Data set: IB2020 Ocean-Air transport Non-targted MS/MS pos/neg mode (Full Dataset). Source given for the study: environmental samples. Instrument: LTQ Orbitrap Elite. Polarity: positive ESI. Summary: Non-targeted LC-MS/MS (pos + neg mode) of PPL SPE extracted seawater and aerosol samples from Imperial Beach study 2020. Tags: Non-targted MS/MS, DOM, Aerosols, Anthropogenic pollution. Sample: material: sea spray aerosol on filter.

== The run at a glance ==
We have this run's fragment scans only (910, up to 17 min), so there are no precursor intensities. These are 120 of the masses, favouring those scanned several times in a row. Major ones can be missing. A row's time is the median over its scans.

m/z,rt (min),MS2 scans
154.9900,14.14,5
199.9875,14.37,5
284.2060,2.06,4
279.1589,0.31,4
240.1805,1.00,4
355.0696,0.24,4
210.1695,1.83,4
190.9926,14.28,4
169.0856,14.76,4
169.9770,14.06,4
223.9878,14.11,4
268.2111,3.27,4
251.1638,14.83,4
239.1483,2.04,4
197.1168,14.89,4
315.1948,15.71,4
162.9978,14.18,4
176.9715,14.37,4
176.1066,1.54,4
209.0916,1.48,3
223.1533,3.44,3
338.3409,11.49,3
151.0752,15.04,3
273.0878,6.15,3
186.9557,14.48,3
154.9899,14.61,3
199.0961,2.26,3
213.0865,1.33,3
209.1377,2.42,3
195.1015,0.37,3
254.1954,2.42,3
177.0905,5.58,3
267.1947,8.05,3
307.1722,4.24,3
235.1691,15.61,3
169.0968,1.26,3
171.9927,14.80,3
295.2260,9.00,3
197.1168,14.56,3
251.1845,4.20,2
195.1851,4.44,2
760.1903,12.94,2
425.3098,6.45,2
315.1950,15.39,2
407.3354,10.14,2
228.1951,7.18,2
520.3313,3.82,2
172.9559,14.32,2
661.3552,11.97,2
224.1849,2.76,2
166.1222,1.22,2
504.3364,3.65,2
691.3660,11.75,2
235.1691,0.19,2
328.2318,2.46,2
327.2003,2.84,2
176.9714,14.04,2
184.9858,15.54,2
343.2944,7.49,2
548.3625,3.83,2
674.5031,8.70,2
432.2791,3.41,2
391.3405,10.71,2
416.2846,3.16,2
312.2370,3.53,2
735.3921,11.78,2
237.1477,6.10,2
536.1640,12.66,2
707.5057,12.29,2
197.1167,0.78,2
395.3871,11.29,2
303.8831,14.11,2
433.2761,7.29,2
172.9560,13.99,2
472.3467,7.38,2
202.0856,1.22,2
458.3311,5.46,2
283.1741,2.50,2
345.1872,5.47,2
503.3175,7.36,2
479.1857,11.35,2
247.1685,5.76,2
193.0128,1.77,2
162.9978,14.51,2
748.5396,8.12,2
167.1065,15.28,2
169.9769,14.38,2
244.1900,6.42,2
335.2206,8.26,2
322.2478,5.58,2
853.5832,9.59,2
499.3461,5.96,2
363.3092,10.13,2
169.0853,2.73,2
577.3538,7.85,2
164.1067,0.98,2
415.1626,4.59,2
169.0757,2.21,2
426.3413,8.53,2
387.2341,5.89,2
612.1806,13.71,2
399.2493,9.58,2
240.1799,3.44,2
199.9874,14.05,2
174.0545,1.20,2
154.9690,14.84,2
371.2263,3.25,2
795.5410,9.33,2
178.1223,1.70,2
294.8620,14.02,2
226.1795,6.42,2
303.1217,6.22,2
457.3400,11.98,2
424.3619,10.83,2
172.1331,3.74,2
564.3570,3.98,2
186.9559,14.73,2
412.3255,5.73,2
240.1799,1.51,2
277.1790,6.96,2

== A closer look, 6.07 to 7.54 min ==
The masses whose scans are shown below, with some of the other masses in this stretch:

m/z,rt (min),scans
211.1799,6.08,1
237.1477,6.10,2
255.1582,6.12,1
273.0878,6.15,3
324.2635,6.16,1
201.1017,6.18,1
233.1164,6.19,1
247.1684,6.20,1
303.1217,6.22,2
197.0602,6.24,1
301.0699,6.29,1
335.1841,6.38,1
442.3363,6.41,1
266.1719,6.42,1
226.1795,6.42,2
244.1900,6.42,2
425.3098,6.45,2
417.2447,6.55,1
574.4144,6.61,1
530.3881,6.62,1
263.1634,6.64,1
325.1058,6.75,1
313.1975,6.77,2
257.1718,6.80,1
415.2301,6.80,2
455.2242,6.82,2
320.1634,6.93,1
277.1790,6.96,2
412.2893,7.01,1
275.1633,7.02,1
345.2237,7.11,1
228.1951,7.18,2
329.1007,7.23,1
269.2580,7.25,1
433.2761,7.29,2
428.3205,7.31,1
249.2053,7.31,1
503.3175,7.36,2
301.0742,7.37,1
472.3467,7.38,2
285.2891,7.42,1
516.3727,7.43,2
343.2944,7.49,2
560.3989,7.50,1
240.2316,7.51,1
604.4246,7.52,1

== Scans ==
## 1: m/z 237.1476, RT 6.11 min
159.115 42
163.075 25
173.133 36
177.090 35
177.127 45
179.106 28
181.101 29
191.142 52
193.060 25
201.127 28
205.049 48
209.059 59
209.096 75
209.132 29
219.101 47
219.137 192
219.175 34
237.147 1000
Ion formula C14H21O3+; adduct and structure open. (p = 0.99).
Annotated peaks:
- 159.115 C12H15+ (loss of C2H6O3)
- 163.075 C10H11O2+ (loss of C4H10O)
- 173.133 C13H17+ (loss of CH2O2 + H2O)
- 177.090 C11H13O2+ (loss of C3H8O)
- 177.127 C12H17O+ (loss of C2H4O2)
- 179.106 C11H15O2+ (loss of C3H6O)
- 191.142 C13H19O+ (loss of CH2O2)
- 201.127 C14H17O+ (loss of 2 H2O)
- 219.137 C14H19O2+ (loss of H2O)
- 237.147 C14H21O3+ (precursor)
Ranked candidates for C14H20O3 [M+H]+:
- 1-butyl-3-oxatricyclo[5.2.2.02,6]undecane-4,8-dione, CCCCC12CCC(C(=O)C1)C1CC(=O)OC12 (13%)
- foedanolide, CCCCC1C(=O)C(C)=C(C)C12CCC(=O)O2 (7%)
- other (80%)

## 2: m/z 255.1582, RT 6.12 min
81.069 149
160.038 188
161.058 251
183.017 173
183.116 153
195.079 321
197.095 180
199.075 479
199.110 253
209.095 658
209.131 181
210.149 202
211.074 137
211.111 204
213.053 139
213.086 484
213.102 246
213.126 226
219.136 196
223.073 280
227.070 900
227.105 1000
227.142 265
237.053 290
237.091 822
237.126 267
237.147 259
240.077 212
Ion formula C14H23O4+; adduct and structure open. A better scan would help confirm this.

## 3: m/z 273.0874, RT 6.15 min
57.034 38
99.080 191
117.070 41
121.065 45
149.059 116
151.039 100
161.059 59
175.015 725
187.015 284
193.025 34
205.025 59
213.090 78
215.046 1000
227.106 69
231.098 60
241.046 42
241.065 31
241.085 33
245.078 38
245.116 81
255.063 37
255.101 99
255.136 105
Small ions: 99.080 C6H11O+. Candidate ion formulas, none certain: C12H18O5P+ 0.44.

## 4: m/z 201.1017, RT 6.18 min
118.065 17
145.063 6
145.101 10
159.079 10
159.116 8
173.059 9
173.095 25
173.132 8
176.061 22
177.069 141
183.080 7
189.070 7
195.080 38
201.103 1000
Probably not a sample metabolite as such: calcium adduct ion, CaC8H19NO2+. (p = 0.55)

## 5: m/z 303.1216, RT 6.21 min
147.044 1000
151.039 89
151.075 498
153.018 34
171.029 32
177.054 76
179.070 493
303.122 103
Ion formula C17H19O5+; adduct and structure open. (p = 1.00).
Annotated peaks:
- 147.044 C9H7O2+
- 151.039 C8H7O3+
- 151.075 C9H11O2+
- 177.054 C10H9O3+
- 179.070 C10H11O3+
- 303.122 C17H19O5+ (precursor)

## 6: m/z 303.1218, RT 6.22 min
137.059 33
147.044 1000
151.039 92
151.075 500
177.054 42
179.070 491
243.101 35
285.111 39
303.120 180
Ion formula C17H19O5+; adduct and structure open. (p = 1.00).
Annotated peaks:
- 147.044 C9H7O2+
- 151.039 C8H7O3+
- 151.075 C9H11O2+
- 177.054 C10H9O3+
- 179.070 C10H11O3+
- 303.120 C17H19O5+ (precursor)

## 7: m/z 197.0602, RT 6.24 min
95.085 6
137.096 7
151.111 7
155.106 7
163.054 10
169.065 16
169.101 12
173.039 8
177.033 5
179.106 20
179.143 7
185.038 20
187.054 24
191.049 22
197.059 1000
Losses from the precursor: CO to 169.065. Small ions: 163.054 C13H7+.

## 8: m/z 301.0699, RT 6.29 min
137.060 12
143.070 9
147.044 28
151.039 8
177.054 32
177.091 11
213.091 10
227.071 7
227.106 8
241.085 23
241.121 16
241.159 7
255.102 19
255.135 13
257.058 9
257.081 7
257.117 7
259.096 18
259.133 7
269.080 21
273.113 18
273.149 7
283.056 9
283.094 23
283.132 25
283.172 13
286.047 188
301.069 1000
Ion formula C16H13O6+; adduct and structure open. (p = 0.99).
Annotated peaks:
- 137.060 C8H9O2+
- 147.044 C9H7O2+
- 151.039 C8H7O3+
- 177.054 C10H9O3+
- 286.047 C15H10O6+•
- 301.069 C16H13O6+ (precursor)

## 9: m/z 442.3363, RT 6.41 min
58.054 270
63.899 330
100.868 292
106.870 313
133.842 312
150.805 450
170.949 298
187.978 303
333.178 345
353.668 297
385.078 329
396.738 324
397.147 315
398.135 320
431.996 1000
Ion formula C21H48NO8+; adduct and structure open. A better scan would help confirm this.

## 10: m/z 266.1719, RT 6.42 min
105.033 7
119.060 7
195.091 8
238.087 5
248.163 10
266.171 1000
Ion formula C13H25NNaO3+; adduct and structure open. This ion alone may not settle the call.

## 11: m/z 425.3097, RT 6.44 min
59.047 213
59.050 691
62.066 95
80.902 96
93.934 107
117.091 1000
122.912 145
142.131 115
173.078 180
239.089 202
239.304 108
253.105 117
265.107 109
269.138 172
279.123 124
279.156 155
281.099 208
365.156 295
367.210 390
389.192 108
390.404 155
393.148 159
Tentatively PPG (7), CC(O)COC(C)COC(C)COC(C)COC(C)COC(C)COC(C)CO (C21H44O8, [M+H]+).

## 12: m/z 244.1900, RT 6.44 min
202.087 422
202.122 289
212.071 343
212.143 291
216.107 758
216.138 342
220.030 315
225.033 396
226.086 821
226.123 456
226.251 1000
Ion formula C13H26NO3+; adduct and structure open. A better scan would help confirm this.

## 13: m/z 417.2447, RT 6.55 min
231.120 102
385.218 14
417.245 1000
Ion C19H38NaO8+, likely [M+Na]+ of C19H38O8; structure open. This ion alone may not settle the call. (p = 0.90).
Annotated peaks:
- 231.120 C9H20NaO5+
- 385.218 C18H34NaO7+ (loss of CH4O)
- 417.245 C19H38NaO8+ (precursor)

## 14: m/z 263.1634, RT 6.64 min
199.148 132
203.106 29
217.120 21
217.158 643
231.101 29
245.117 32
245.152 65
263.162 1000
Ion C16H23O3+, likely [M+H]+ of C16H22O3; structure open. (p = 0.86).
Annotated peaks:
- 199.148 C15H19+ (loss of CH2O2 + H2O)
- 203.106 C13H15O2+ (loss of C3H8O)
- 217.158 C15H21O+ (loss of CH2O2)
- 245.152 C16H21O2+ (loss of H2O)
- 263.162 C16H23O3+ (precursor)
Ranked candidates for C16H22O3 [M+H]+:
- CC1(C(=O)O)CCCC2(C)C3=C(CCC12)C(=O)CC3 (16%)
- C=C1CCCC2(C)CC3OC(=O)C4(CC4)C3CC12O (10%)
- CC1=C2C3OC(=O)C(C)(C)C3CCC2(C)CCC1=O (7%)
- other (67%)

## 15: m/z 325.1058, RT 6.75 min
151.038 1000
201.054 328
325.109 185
Ion C19H17O5+, likely [M+H]+ of C19H16O5; structure open. (p = 0.75).
Annotated peaks:
- 151.038 C8H7O3+
- 201.054 C12H9O3+
- 325.109 C19H17O5+ (precursor)

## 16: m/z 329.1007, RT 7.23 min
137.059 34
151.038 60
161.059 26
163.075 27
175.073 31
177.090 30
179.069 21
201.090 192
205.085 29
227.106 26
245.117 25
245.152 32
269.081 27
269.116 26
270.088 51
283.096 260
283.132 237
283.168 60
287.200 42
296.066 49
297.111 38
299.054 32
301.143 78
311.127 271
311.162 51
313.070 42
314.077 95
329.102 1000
Ion C18H17O6+, likely [M+H]+ of C18H16O6; structure open. (p = 0.96).
Annotated peaks:
- 137.059 C8H9O2+
- 151.038 C8H7O3+
- 161.059 C10H9O2+
- 163.075 C10H11O2+
- 177.090 C11H13O2+
- 179.069 C10H11O3+
- 201.090 C13H13O2+
- 205.085 C12H13O3+
- 227.106 C15H15O2+
- 245.117 C15H17O3+ (loss of C3O3)
- 270.088 C16H14O4+•
- 283.096 C17H15O4+ (loss of CH2O2)
- 296.066 C17H12O5+•
- 299.054 C16H11O6+ (loss of C2H6)
- 313.070 C17H13O6+ (loss of CH4)
- 314.077 C17H14O6+•
- 329.102 C18H17O6+ (precursor)

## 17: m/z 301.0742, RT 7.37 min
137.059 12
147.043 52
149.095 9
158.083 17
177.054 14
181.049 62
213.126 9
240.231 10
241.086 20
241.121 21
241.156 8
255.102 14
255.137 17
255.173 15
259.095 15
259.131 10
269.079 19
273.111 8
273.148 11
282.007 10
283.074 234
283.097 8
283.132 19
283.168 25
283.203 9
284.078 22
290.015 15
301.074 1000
Probably not a sample metabolite as such: calcium adduct ion, CaC12H20NO3Cl+. (p = 0.51)

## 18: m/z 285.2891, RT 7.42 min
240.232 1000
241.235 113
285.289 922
[M+H]+ of C17H36N2O; a weak lead is N-[3-(Dimethylamino)propyl]dodecanamide, CCCCCCCCCCCC(=O)NCCCN(C)C or something close to it. (p = 0.51).
Annotated peaks:
- 240.232 C15H30NO+ (loss of C2H7N)
- 285.289 C17H37N2O+ (precursor)

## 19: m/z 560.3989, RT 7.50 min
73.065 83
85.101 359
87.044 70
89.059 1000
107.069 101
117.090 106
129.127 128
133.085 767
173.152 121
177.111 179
Tentatively CCCCCCOCCOCCOCCOCCOCCOCCOCCOCCOCCOCCO (C26H54O11, [M+NH4]+). (p = 0.52). Likely class: Organooxygen compounds.
Annotated peaks:
- 73.065 C4H9O+
- 85.101 C6H13+
- 87.044 C4H7O2+
- 89.059 C4H9O2+
- 107.069 C4H11O3+
- 117.090 C6H13O2+
- 129.127 C8H17O+
- 133.085 C6H13O3+
- 173.152 C10H21O2+
- 177.111 C8H17O4+
Ranked candidates for C26H54O11 [M+NH4]+:
- CCCCCCOCCOCCOCCOCCOCCOCCOCCOCCOCCOCCO (52%)
- CCC(C)CCOCCOCCOCCOCCOCCOCCOCCOCCOCCOCCO (in silico) (3%)
- other (45%)

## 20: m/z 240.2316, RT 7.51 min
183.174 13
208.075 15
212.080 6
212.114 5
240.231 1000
Ion formula probably C15H30NO+. A better scan would help confirm this.

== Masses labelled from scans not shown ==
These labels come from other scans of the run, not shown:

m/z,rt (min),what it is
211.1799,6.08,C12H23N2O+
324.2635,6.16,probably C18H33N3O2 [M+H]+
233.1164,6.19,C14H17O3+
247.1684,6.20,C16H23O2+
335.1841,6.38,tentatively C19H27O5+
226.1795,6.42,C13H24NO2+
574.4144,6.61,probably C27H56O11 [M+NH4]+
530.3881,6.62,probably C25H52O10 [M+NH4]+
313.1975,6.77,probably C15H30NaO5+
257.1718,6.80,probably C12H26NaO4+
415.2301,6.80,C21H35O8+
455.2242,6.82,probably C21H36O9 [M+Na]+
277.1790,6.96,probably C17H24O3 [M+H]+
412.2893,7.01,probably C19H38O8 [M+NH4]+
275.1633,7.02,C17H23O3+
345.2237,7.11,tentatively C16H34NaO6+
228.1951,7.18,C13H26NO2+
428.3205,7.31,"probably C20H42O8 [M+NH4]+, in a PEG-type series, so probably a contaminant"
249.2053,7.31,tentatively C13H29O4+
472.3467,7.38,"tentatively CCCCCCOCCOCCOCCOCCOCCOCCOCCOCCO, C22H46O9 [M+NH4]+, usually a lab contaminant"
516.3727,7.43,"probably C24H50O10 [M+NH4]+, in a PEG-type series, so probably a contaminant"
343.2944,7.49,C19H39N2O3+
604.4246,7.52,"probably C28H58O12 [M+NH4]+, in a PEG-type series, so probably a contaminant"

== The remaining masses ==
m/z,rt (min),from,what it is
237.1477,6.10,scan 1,C14H21O3+
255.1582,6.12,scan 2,probably C14H23O4+
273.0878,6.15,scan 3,not assigned
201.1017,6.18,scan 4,probably a calcium adduct ion
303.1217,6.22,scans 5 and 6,C17H19O5+
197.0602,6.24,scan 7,not assigned
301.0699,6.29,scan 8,C16H13O6+
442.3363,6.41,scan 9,probably C21H48NO8+
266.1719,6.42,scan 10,probably C13H25NNaO3+
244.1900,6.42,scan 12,probably C13H26NO3+
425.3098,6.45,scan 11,"tentatively PPG (7), C21H44O8 [M+H]+, usually a lab contaminant"
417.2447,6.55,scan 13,probably C19H38O8 [M+Na]+
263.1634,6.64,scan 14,probably C16H22O3 [M+H]+
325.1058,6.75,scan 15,probably C19H16O5 [M+H]+
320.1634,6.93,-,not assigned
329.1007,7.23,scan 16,probably C18H16O6 [M+H]+
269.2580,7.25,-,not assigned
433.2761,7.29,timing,"probably [M+Na]+ of the molecule that gives 428.3205 (C20H42O8), in a PEG-type series, so probably a contaminant"
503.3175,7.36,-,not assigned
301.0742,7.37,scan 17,probably a calcium adduct ion
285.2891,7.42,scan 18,"tentatively N-[3-(Dimethylamino)propyl]dodecanamide or an isomer, C17H36N2O [M+H]+, usually a lab contaminant"
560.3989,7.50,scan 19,"tentatively CCCCCCOCCOCCOCCOCCOCCOCCOCCOCCOCCOCCO, C26H54O11 [M+NH4]+, usually a lab contaminant"
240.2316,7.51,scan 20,tentatively C15H30NO+

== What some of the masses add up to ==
- At 7.31 min, 2 masses probably come from one molecule, C20H42O8, in a PEG-type series, so probably a contaminant: 428.3205 [M+NH4]+ and 433.2761 [M+Na]+.